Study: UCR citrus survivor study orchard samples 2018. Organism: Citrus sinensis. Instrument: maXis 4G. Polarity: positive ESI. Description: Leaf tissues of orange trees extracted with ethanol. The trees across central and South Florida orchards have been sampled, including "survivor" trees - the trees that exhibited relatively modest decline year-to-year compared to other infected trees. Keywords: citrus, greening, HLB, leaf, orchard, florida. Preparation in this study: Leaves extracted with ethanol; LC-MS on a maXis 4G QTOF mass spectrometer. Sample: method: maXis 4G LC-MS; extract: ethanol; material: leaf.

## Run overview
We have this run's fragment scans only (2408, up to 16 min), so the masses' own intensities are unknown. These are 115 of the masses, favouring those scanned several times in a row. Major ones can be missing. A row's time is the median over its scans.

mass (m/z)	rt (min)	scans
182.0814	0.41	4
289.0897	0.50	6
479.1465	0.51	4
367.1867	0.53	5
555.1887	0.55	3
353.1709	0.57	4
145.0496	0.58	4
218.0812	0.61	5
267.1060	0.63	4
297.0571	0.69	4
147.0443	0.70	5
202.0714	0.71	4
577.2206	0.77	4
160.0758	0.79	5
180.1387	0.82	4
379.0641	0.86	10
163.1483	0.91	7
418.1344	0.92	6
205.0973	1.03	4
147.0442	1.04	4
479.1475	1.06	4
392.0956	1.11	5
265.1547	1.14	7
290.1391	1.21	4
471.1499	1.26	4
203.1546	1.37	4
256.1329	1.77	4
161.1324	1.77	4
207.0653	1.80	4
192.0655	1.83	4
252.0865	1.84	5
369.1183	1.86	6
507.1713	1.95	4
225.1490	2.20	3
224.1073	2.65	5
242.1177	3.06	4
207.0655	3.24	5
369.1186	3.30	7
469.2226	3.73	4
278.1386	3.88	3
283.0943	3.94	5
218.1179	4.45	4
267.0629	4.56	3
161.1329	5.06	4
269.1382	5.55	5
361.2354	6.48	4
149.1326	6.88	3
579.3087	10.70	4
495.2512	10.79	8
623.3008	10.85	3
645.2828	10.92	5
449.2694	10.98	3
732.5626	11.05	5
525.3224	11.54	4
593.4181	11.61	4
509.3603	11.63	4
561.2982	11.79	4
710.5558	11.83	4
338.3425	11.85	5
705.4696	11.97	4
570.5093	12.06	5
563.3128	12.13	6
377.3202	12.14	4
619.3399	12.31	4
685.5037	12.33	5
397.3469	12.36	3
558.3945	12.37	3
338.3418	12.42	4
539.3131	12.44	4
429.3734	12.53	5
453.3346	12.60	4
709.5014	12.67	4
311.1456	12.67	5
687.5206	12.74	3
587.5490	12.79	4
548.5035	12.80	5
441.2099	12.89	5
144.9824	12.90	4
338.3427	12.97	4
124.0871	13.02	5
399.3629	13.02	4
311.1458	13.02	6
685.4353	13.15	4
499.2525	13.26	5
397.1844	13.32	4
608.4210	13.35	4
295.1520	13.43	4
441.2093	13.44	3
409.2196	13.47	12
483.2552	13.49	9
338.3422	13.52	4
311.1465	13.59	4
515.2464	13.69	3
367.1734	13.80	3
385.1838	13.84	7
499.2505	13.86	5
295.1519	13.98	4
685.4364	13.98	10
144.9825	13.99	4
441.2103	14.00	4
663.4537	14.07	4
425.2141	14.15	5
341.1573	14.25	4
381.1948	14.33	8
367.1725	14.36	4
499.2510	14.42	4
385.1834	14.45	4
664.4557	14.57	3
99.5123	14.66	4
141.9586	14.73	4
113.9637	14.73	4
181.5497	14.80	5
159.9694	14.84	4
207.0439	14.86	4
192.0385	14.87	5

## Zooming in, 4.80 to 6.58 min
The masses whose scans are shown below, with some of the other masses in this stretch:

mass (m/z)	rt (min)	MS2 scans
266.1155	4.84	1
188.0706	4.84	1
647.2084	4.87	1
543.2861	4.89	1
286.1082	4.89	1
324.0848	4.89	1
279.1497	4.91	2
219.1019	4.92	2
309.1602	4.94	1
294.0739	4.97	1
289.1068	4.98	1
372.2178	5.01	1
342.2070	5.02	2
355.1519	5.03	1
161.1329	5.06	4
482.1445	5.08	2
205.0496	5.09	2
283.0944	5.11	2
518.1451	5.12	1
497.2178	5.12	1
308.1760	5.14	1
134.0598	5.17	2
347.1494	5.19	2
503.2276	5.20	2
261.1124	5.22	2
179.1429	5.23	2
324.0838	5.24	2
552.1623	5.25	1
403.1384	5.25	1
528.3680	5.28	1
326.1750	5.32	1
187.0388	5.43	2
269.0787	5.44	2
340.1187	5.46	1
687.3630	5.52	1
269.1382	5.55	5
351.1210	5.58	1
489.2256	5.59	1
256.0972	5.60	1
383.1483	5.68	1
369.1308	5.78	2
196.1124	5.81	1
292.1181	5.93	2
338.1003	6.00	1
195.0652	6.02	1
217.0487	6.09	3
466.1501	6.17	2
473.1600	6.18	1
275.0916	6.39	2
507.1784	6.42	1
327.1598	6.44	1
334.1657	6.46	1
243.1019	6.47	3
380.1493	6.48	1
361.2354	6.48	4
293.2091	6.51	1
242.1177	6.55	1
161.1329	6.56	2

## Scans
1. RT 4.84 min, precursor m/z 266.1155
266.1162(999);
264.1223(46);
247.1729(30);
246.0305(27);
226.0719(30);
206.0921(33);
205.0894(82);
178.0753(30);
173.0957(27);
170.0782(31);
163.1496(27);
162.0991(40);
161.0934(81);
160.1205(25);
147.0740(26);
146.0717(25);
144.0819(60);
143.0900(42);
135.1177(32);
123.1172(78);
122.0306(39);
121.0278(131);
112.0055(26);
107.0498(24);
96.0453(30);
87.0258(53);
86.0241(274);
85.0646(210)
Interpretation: Likely formula C15H17NO2 ([M+Na]+, ion C15H17NNaO2+). Another ion of the same compound would help confirm this. (p = 0.91).
Peak formulas, by exact mass:
- m/z 85.0646 C5H9O+
- m/z 86.0241 C3H4NO2+
- m/z 96.0453 C5H6NO+
- m/z 107.0498 C7H7O+
- m/z 121.0278 C7H5O2+
- m/z 123.1172 C9H15+
- m/z 135.1177 C10H15+
- m/z 161.0934 C9H14NaO+
- m/z 173.0957 C12H13O+ (C3H4NNaO lost)
- m/z 266.1162 C15H17NNaO2+ precursor

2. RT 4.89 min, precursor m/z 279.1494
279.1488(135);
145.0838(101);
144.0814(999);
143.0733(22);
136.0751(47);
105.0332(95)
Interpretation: The ion is C18H19N2O+. (p = 0.98).
Peak formulas, by exact mass:
- m/z 105.0332 C7H5O+
- m/z 136.0751 C8H10NO+
- m/z 144.0814 C10H10N+
- m/z 279.1488 C18H19N2O+ precursor

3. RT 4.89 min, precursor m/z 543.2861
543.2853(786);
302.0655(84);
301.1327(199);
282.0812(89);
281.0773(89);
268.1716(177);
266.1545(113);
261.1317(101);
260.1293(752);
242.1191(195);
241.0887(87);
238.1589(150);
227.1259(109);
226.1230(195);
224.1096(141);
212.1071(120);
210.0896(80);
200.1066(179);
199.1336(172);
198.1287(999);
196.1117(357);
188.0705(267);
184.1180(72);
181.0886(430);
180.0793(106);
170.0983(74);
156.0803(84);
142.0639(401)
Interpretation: Low-mass fragments fit 156.0803 C11H10N+.

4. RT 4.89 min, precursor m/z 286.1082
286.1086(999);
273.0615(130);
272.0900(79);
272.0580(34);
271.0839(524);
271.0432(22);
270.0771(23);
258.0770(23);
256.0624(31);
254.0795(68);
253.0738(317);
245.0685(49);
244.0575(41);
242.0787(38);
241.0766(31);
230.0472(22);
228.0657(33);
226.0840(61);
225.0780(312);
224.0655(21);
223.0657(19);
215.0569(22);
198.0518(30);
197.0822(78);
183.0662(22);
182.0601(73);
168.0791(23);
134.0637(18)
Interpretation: Likely formula C16H15NO4 ([M+H]+, ion C16H16NO4+). (p = 0.98).
Ranked candidates for C16H15NO4 [M+H]+:
- 0.12 Arborinine, COc1cc2c(c(O)c1OC)c(=O)c1ccccc1n2C
- 0.03 2-hydroxy-1,3-dimethoxy-10-methylacridin-9-one, COc1cc2c(c(OC)c1O)c(=O)c1ccccc1n2C
- 0.85 not listed
Peak formulas, by exact mass:
- m/z 182.0601 C12H8NO+
- m/z 225.0780 C14H11NO2+•
- m/z 228.0657 C13H10NO3+ (C3H6O lost)
- m/z 253.0738 C15H11NO3+•
- m/z 258.0770 C14H12NO4+ (C2H4 lost)
- m/z 270.0771 C15H12NO4+ (CH4 lost)
- m/z 271.0839 C15H13NO4+•
- m/z 286.1086 C16H16NO4+ precursor

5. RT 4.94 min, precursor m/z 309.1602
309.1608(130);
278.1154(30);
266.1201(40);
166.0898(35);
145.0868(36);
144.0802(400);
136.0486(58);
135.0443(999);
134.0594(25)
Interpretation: Likely formula C19H20N2O2 ([M+H]+, ion C19H21N2O2+). (p = 0.99).
Peak formulas, by exact mass:
- m/z 135.0443 C8H7O2+
- m/z 144.0802 C10H10N+
- m/z 309.1608 C19H21N2O2+ precursor

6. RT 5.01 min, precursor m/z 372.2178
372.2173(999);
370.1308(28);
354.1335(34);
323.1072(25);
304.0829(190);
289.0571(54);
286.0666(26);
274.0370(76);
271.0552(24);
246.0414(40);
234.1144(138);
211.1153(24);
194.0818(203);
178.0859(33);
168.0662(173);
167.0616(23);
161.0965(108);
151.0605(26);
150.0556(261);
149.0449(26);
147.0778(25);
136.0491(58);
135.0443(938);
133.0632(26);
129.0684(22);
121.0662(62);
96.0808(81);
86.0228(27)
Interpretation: Tentative composition C22H30NO4+. (p = 0.82).
Peak formulas, by exact mass:
- m/z 96.0808 C6H10N+
- m/z 135.0443 C8H7O2+
- m/z 150.0556 C8H8NO2+
- m/z 161.0965 C11H13O+
- m/z 168.0662 C8H10NO3+
- m/z 194.0818 C10H12NO3+
- m/z 372.2173 C22H30NO4+ precursor

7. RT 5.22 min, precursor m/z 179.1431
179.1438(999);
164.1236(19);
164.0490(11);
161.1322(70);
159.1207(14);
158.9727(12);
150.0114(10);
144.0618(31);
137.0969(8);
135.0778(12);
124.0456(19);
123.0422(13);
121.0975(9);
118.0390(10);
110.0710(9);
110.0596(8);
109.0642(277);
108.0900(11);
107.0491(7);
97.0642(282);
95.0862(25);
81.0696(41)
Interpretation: The ion is C12H19O+. Another ion of the same compound would help confirm this. (p = 0.96).
Peak formulas, by exact mass:
- m/z 81.0696 C6H9+ (C6H10O lost)
- m/z 95.0862 C7H11+ (C5H8O lost)
- m/z 97.0642 C6H9O+ (C6H10 lost)
- m/z 109.0642 C7H9O+ (C5H10 lost)
- m/z 161.1322 C12H17+ (H2O lost)
- m/z 179.1438 C12H19O+ precursor

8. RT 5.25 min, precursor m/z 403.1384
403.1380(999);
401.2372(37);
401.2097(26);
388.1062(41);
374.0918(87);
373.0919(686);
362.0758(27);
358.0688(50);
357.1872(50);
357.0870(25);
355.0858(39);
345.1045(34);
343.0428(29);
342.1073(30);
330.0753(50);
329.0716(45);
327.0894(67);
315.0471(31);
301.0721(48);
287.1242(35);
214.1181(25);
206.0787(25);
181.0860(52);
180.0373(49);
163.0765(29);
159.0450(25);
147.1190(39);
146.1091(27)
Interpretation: Likely formula C21H22O8 ([M+H]+, ion C21H23O8+). (p = 0.90). Class: Flavonoids.
Ranked candidates for C21H22O8 [M+H]+:
- 0.07 Nobiletin, COc1ccc(-c2cc(=O)c3c(OC)c(OC)c(OC)c(OC)c3o2)cc1OC
- 0.06 Hexamethylquercetagetin, COc1ccc(-c2oc3cc(OC)c(OC)c(OC)c3c(=O)c2OC)cc1OC
- 0.87 not listed
Peak formulas, by exact mass:
- m/z 181.0860 C10H13O3+
- m/z 373.0919 C19H17O8+ (C2H6 lost)
- m/z 403.1380 C21H23O8+ precursor

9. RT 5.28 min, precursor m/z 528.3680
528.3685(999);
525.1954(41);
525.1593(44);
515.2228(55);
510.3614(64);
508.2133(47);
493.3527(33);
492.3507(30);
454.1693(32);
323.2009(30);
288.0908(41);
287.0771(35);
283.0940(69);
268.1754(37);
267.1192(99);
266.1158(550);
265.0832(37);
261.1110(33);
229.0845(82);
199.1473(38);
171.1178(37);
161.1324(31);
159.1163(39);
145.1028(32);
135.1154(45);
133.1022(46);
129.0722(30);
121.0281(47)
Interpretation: Low-mass fragments fit 161.1324 C12H17+, 159.1163 C12H15+.

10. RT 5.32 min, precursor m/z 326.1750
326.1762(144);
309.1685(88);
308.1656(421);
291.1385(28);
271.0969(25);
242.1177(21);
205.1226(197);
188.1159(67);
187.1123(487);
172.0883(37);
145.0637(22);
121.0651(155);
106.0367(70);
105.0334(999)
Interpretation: Likely formula C20H23NO3 ([M+H]+, ion C20H24NO3+). (p = 0.94).
Peak formulas, by exact mass:
- m/z 105.0334 C7H5O+
- m/z 121.0651 C8H9O+
- m/z 187.1123 C13H15O+
- m/z 205.1226 C13H17O2+
- m/z 308.1656 C20H22NO2+ (H2O lost)
- m/z 326.1762 C20H24NO3+ precursor

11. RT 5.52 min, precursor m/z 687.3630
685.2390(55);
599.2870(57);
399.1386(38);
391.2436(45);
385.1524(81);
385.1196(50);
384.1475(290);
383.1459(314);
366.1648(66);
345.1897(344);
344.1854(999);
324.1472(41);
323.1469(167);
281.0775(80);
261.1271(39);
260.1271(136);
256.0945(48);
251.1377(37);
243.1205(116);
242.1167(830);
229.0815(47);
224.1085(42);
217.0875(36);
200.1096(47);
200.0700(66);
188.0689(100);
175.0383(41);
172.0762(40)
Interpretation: Tentative composition C40H51N2O8+. Another ion of the same compound would help confirm this. (p = 0.54).
Peak formulas, by exact mass:
- m/z 172.0762 C11H10NO+
- m/z 175.0383 C10H7O3+
- m/z 200.0700 C12H10NO2+
- m/z 229.0815 C9H13N2O5+
- m/z 242.1167 C15H16NO2+
- m/z 260.1271 C15H18NO3+
- m/z 281.0775 C12H13N2O6+
- m/z 344.1854 C20H26NO4+
- m/z 383.1459 C17H23N2O8+
- m/z 384.1475 C24H20N2O3+•
- m/z 385.1196 C23H17N2O4+

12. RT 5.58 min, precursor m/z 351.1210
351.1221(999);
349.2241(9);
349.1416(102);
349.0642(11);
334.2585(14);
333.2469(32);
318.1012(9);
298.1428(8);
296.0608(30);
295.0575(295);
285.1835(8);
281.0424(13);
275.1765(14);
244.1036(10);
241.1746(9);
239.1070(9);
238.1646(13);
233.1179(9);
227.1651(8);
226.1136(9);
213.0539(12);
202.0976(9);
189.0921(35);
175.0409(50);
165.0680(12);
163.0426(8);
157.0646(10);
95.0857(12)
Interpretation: Tentative composition C19H20NaO5+. (p = 0.69).
Peak formulas, by exact mass:
- m/z 95.0857 C7H11+
- m/z 281.0424 C14H10NaO5+ (C5H10 lost)
- m/z 295.0575 C15H12NaO5+ (C4H8 lost)
- m/z 351.1221 C19H20NaO5+ precursor

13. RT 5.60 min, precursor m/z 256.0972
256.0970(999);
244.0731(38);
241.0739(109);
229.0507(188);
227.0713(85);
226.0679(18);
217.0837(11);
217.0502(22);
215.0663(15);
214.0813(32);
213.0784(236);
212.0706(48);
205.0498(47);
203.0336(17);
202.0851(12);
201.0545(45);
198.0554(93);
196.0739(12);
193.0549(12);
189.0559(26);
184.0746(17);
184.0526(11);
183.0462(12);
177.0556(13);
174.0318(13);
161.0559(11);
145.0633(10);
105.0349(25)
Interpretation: Likely formula C15H13NO3 ([M+H]+, ion C15H14NO3+). (p = 0.92).
Ranked candidates for C15H13NO3 [M+H]+:
- 0.18 1-hydroxy-3-methoxy-10-methylacridin-9-one, COc1cc(O)c2c(=O)c3ccccc3n(C)c2c1
- 0.82 not listed
Peak formulas, by exact mass:
- m/z 184.0746 C12H10NO+ (C3H4O2 lost)
- m/z 198.0554 C12H8NO2+ (C3H6O lost)
- m/z 201.0545 C12H9O3+ (C3H5N lost)
- m/z 212.0706 C13H10NO2+ (C2H4O lost)
- m/z 213.0784 C13H11NO2+•
- m/z 227.0713 C14H11O3+ (CH3N lost)
- m/z 241.0739 C14H11NO3+•
- m/z 256.0970 C15H14NO3+ precursor

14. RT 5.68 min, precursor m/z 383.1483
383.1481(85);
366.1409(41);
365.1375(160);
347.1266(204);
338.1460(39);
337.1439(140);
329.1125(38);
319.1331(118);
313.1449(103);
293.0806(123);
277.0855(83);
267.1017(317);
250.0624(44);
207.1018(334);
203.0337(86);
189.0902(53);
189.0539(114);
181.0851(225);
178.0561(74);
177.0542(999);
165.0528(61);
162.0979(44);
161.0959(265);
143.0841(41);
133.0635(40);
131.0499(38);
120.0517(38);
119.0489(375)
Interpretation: Likely formula C22H22O6 ([M+H]+, ion C22H23O6+). (p = 0.92).
Peak formulas, by exact mass:
- m/z 119.0489 C8H7O+
- m/z 161.0959 C11H13O+
- m/z 177.0542 C10H9O3+
- m/z 181.0851 C10H13O3+
- m/z 189.0539 C11H9O3+
- m/z 189.0902 C12H13O2+
- m/z 203.0337 C11H7O4+
- m/z 207.1018 C12H15O3+
- m/z 267.1017 C17H15O3+
- m/z 277.0855 C18H13O3+
- m/z 293.0806 C18H13O4+ (C4H10O2 lost)
- m/z 319.1331 C21H19O3+ (CH2O2 + H2O lost)
- m/z 337.1439 C21H21O4+ (CH2O2 lost)
- m/z 347.1266 C22H19O4+ (2 H2O lost)
- m/z 365.1375 C22H21O5+ (H2O lost)
- m/z 383.1481 C22H23O6+ precursor

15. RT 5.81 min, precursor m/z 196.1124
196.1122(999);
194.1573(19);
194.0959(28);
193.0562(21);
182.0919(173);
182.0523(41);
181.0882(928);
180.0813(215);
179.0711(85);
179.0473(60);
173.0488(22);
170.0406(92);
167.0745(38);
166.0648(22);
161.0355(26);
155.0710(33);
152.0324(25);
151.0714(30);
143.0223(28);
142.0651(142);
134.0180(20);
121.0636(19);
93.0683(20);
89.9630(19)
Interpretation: Likely formula C14H13N ([M+H]+, ion C14H14N+). (p = 0.92).
Peak formulas, by exact mass:
- m/z 142.0651 C10H8N+ (C4H6 lost)
- m/z 180.0813 C13H10N+ (CH4 lost)
- m/z 181.0882 C13H11N+•
- m/z 196.1122 C14H14N+ precursor

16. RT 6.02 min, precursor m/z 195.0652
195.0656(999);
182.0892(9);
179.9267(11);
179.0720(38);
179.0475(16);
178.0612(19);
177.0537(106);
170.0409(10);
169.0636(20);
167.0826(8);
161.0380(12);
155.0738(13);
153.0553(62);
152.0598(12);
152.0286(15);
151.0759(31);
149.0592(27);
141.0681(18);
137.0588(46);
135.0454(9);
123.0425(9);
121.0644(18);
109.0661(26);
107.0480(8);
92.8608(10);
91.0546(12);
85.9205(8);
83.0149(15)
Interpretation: The ion is C10H11O4+. (p = 1.00).
Ranked candidates for C10H10O4 [M+H]+:
- 0.07 4-(2,3,4-trihydroxyphenyl)but-3-en-2-one, CC(=O)C=Cc1ccc(O)c(O)c1O
- 0.05 1-(2,5-dihydroxy-2,3-dihydro-1-benzofuran-4-yl)ethanone, CC(=O)c1c(O)ccc2c1CC(O)O2
- 0.88 not listed
Peak formulas, by exact mass:
- m/z 91.0546 C7H7+
- m/z 121.0644 C8H9O+ (C2H2O3 lost)
- m/z 137.0588 C8H9O2+ (C2H2O2 lost)
- m/z 149.0592 C9H9O2+ (CH2O2 lost)
- m/z 151.0759 C9H11O2+ (CO2 lost)
- m/z 153.0553 C8H9O3+ (C2H2O lost)
- m/z 177.0537 C10H9O3+ (H2O lost)
- m/z 195.0656 C10H11O4+ precursor

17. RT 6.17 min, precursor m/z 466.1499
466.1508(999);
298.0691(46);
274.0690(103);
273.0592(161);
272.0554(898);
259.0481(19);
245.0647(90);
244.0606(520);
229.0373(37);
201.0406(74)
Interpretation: Ranked ion formulas (unconfirmed): C17H28N3O10S+ 0.24.

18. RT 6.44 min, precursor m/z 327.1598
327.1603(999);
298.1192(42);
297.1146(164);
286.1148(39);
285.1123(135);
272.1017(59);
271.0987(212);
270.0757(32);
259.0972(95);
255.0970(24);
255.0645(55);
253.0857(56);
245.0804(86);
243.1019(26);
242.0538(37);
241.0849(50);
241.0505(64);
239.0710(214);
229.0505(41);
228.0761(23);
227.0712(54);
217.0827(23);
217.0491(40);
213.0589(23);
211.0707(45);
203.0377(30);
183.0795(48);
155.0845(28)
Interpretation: Likely formula C20H22O4 ([M+H]+, ion C20H23O4+). (p = 0.96).
Ranked candidates for C20H22O4 [M+H]+:
- 0.29 Dentatin, C=CC(C)(C)c1c2c(c(OC)c3ccc(=O)oc13)C=CC(C)(C)O2
- 0.17 C=CC(C)(C)c1c(OC)c2c(c3ccc(=O)oc13)OC(C)(C)C=C2
- 0.54 not listed
Peak formulas, by exact mass:
- m/z 155.0845 C12H11+
- m/z 183.0795 C13H11O+
- m/z 217.0491 C12H9O4+
- m/z 227.0712 C14H11O3+
- m/z 229.0505 C13H9O4+ (C7H14 lost)
- m/z 239.0710 C15H11O3+ (C5H12O lost)
- m/z 241.0505 C14H9O4+ (C6H14 lost)
- m/z 241.0849 C15H13O3+ (C5H10O lost)
- m/z 243.1019 C15H15O3+ (C5H8O lost)
- m/z 245.0804 C14H13O4+ (C6H10 lost)
- m/z 253.0857 C16H13O3+ (C4H10O lost)
- m/z 255.0645 C15H11O4+ (C5H12 lost)
- m/z 259.0972 C15H15O4+ (C5H8 lost)
- m/z 285.1123 C17H17O4+ (C3H6 lost)
- m/z 327.1603 C20H23O4+ precursor

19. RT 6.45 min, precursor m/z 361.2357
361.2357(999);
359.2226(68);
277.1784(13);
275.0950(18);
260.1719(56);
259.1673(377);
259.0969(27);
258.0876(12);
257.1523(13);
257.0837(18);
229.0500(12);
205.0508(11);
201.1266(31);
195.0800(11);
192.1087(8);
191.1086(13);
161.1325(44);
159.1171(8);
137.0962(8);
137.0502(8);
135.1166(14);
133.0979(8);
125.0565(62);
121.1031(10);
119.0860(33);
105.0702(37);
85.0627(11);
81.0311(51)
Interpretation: Likely formula C20H34O4 ([M+Na]+, ion C20H34NaO4+). (p = 0.95).
Peak formulas, by exact mass:
- m/z 81.0311 C3H6NaO+
- m/z 105.0702 C8H9+
- m/z 119.0860 C9H11+
- m/z 125.0565 C5H10NaO2+
- m/z 161.1325 C12H17+
- m/z 259.1673 C15H24NaO2+
- m/z 361.2357 C20H34NaO4+ precursor

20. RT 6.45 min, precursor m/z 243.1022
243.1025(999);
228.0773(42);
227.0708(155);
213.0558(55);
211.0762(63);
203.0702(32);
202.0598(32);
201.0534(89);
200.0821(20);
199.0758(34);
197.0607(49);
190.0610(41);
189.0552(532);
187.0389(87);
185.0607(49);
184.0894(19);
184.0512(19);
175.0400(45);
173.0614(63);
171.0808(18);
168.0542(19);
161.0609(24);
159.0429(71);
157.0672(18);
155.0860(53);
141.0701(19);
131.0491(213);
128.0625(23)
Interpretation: The ion is C15H15O3+. (p = 1.00).
Peak formulas, by exact mass:
- m/z 131.0491 C9H7O+
- m/z 155.0860 C12H11+ (C3H4O3 lost)
- m/z 187.0389 C11H7O3+ (C4H8 lost)
- m/z 189.0552 C11H9O3+ (C4H6 lost)
- m/z 199.0758 C13H11O2+ (C2H4O lost)
- m/z 203.0702 C12H11O3+ (C3H4 lost)
- m/z 211.0762 C14H11O2+ (CH4O lost)
- m/z 227.0708 C14H11O3+ (CH4 lost)
- m/z 243.1025 C15H15O3+ precursor

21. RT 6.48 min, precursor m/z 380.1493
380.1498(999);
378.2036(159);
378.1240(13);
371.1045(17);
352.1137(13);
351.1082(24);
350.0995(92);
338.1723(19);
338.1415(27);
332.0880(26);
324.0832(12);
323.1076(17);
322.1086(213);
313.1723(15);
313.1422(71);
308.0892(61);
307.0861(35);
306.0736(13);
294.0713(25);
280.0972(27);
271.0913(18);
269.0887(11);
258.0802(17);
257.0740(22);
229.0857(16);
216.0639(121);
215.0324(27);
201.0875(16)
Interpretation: The ion is C22H22NO5+.

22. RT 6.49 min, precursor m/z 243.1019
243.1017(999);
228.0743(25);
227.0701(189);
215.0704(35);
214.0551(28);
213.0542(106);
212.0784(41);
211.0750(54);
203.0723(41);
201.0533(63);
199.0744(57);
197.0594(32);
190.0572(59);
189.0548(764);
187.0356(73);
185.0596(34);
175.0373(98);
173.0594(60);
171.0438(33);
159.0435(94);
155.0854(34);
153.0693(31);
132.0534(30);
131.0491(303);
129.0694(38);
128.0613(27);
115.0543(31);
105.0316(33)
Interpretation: The ion is C15H15O3+. (p = 1.00).
Peak formulas, by exact mass:
- m/z 115.0543 C9H7+
- m/z 129.0694 C10H9+
- m/z 131.0491 C9H7O+
- m/z 153.0693 C12H9+ (C3H6O3 lost)
- m/z 155.0854 C12H11+ (C3H4O3 lost)
- m/z 159.0435 C10H7O2+ (C5H8O lost)
- m/z 171.0438 C11H7O2+ (C4H8O lost)
- m/z 173.0594 C11H9O2+ (C4H6O lost)
- m/z 185.0596 C12H9O2+ (C3H6O lost)
- m/z 189.0548 C11H9O3+ (C4H6 lost)
- m/z 197.0594 C13H9O2+ (C2H6O lost)
- m/z 199.0744 C13H11O2+ (C2H4O lost)
- m/z 211.0750 C14H11O2+ (CH4O lost)
- m/z 213.0542 C13H9O3+ (C2H6 lost)
- m/z 215.0704 C13H11O3+ (C2H4 lost)
- m/z 227.0701 C14H11O3+ (CH4 lost)
- m/z 243.1017 C15H15O3+ precursor

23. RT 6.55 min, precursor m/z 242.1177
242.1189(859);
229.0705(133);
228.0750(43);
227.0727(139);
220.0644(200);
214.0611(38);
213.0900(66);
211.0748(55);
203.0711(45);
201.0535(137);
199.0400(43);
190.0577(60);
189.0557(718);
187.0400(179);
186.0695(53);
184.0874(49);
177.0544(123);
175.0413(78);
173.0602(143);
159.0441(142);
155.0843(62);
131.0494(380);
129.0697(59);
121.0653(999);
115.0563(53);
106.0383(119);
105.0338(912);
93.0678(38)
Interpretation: The ion is C15H16NO2+. (p = 1.00).
Peak formulas, by exact mass:
- m/z 105.0338 C7H5O+
- m/z 121.0653 C8H9O+
- m/z 129.0697 C10H9+
- m/z 131.0494 C9H7O+
- m/z 159.0441 C10H7O2+ (C5H9N lost)
- m/z 173.0602 C11H9O2+ (C4H7N lost)
- m/z 211.0748 C14H11O2+ (CH5N lost)
- m/z 213.0900 C14H13O2+ (CH3N lost)
- m/z 242.1189 C15H16NO2+ precursor

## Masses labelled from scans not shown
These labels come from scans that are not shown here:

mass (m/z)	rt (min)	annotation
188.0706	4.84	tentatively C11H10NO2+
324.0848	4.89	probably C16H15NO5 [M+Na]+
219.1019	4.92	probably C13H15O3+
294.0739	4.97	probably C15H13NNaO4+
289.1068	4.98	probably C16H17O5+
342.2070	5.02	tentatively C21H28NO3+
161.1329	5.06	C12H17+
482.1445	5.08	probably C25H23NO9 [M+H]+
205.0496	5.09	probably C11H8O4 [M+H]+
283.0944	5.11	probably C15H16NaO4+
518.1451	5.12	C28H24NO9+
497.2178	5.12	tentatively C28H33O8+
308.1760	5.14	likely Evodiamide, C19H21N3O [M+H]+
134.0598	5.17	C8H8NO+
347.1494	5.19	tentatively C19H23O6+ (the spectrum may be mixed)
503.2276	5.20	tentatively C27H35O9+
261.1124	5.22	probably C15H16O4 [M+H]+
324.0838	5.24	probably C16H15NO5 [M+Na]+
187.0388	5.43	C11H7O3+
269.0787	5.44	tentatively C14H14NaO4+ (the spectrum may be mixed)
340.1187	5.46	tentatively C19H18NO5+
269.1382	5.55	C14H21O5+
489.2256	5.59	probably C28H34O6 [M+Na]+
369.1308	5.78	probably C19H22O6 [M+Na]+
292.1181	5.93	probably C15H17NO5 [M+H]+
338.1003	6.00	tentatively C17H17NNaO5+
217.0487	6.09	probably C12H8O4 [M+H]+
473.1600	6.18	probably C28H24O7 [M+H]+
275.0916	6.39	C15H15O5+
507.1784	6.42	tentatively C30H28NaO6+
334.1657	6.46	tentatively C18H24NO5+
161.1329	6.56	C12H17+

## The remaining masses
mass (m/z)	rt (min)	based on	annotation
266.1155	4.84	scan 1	probably C15H17NO2 [M+Na]+
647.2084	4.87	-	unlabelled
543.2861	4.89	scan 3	unlabelled
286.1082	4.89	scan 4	probably C16H15NO4 [M+H]+
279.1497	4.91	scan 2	C18H19N2O+
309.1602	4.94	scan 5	probably C19H20N2O2 [M+H]+
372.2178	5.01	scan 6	tentatively C22H30NO4+
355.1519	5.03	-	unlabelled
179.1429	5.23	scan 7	probably C12H19O+
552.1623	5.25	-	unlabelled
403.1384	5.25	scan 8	probably C21H22O8 [M+H]+
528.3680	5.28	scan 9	unlabelled
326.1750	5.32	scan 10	probably C20H23NO3 [M+H]+
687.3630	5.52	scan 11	tentatively C40H51N2O8+
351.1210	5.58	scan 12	tentatively C19H20NaO5+
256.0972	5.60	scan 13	probably C15H13NO3 [M+H]+
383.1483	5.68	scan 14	probably C22H22O6 [M+H]+
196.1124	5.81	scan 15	probably C14H13N [M+H]+
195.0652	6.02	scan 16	C10H11O4+
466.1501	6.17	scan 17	unlabelled
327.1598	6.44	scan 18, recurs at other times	probably C20H22O4 [M+H]+ (perhaps background, or a peak's tail)
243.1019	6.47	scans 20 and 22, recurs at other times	C15H15O3+ (perhaps background, or a peak's tail)
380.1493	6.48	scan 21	probably C22H22NO5+
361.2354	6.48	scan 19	probably C20H34O4 [M+Na]+
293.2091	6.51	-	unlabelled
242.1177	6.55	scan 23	C15H16NO2+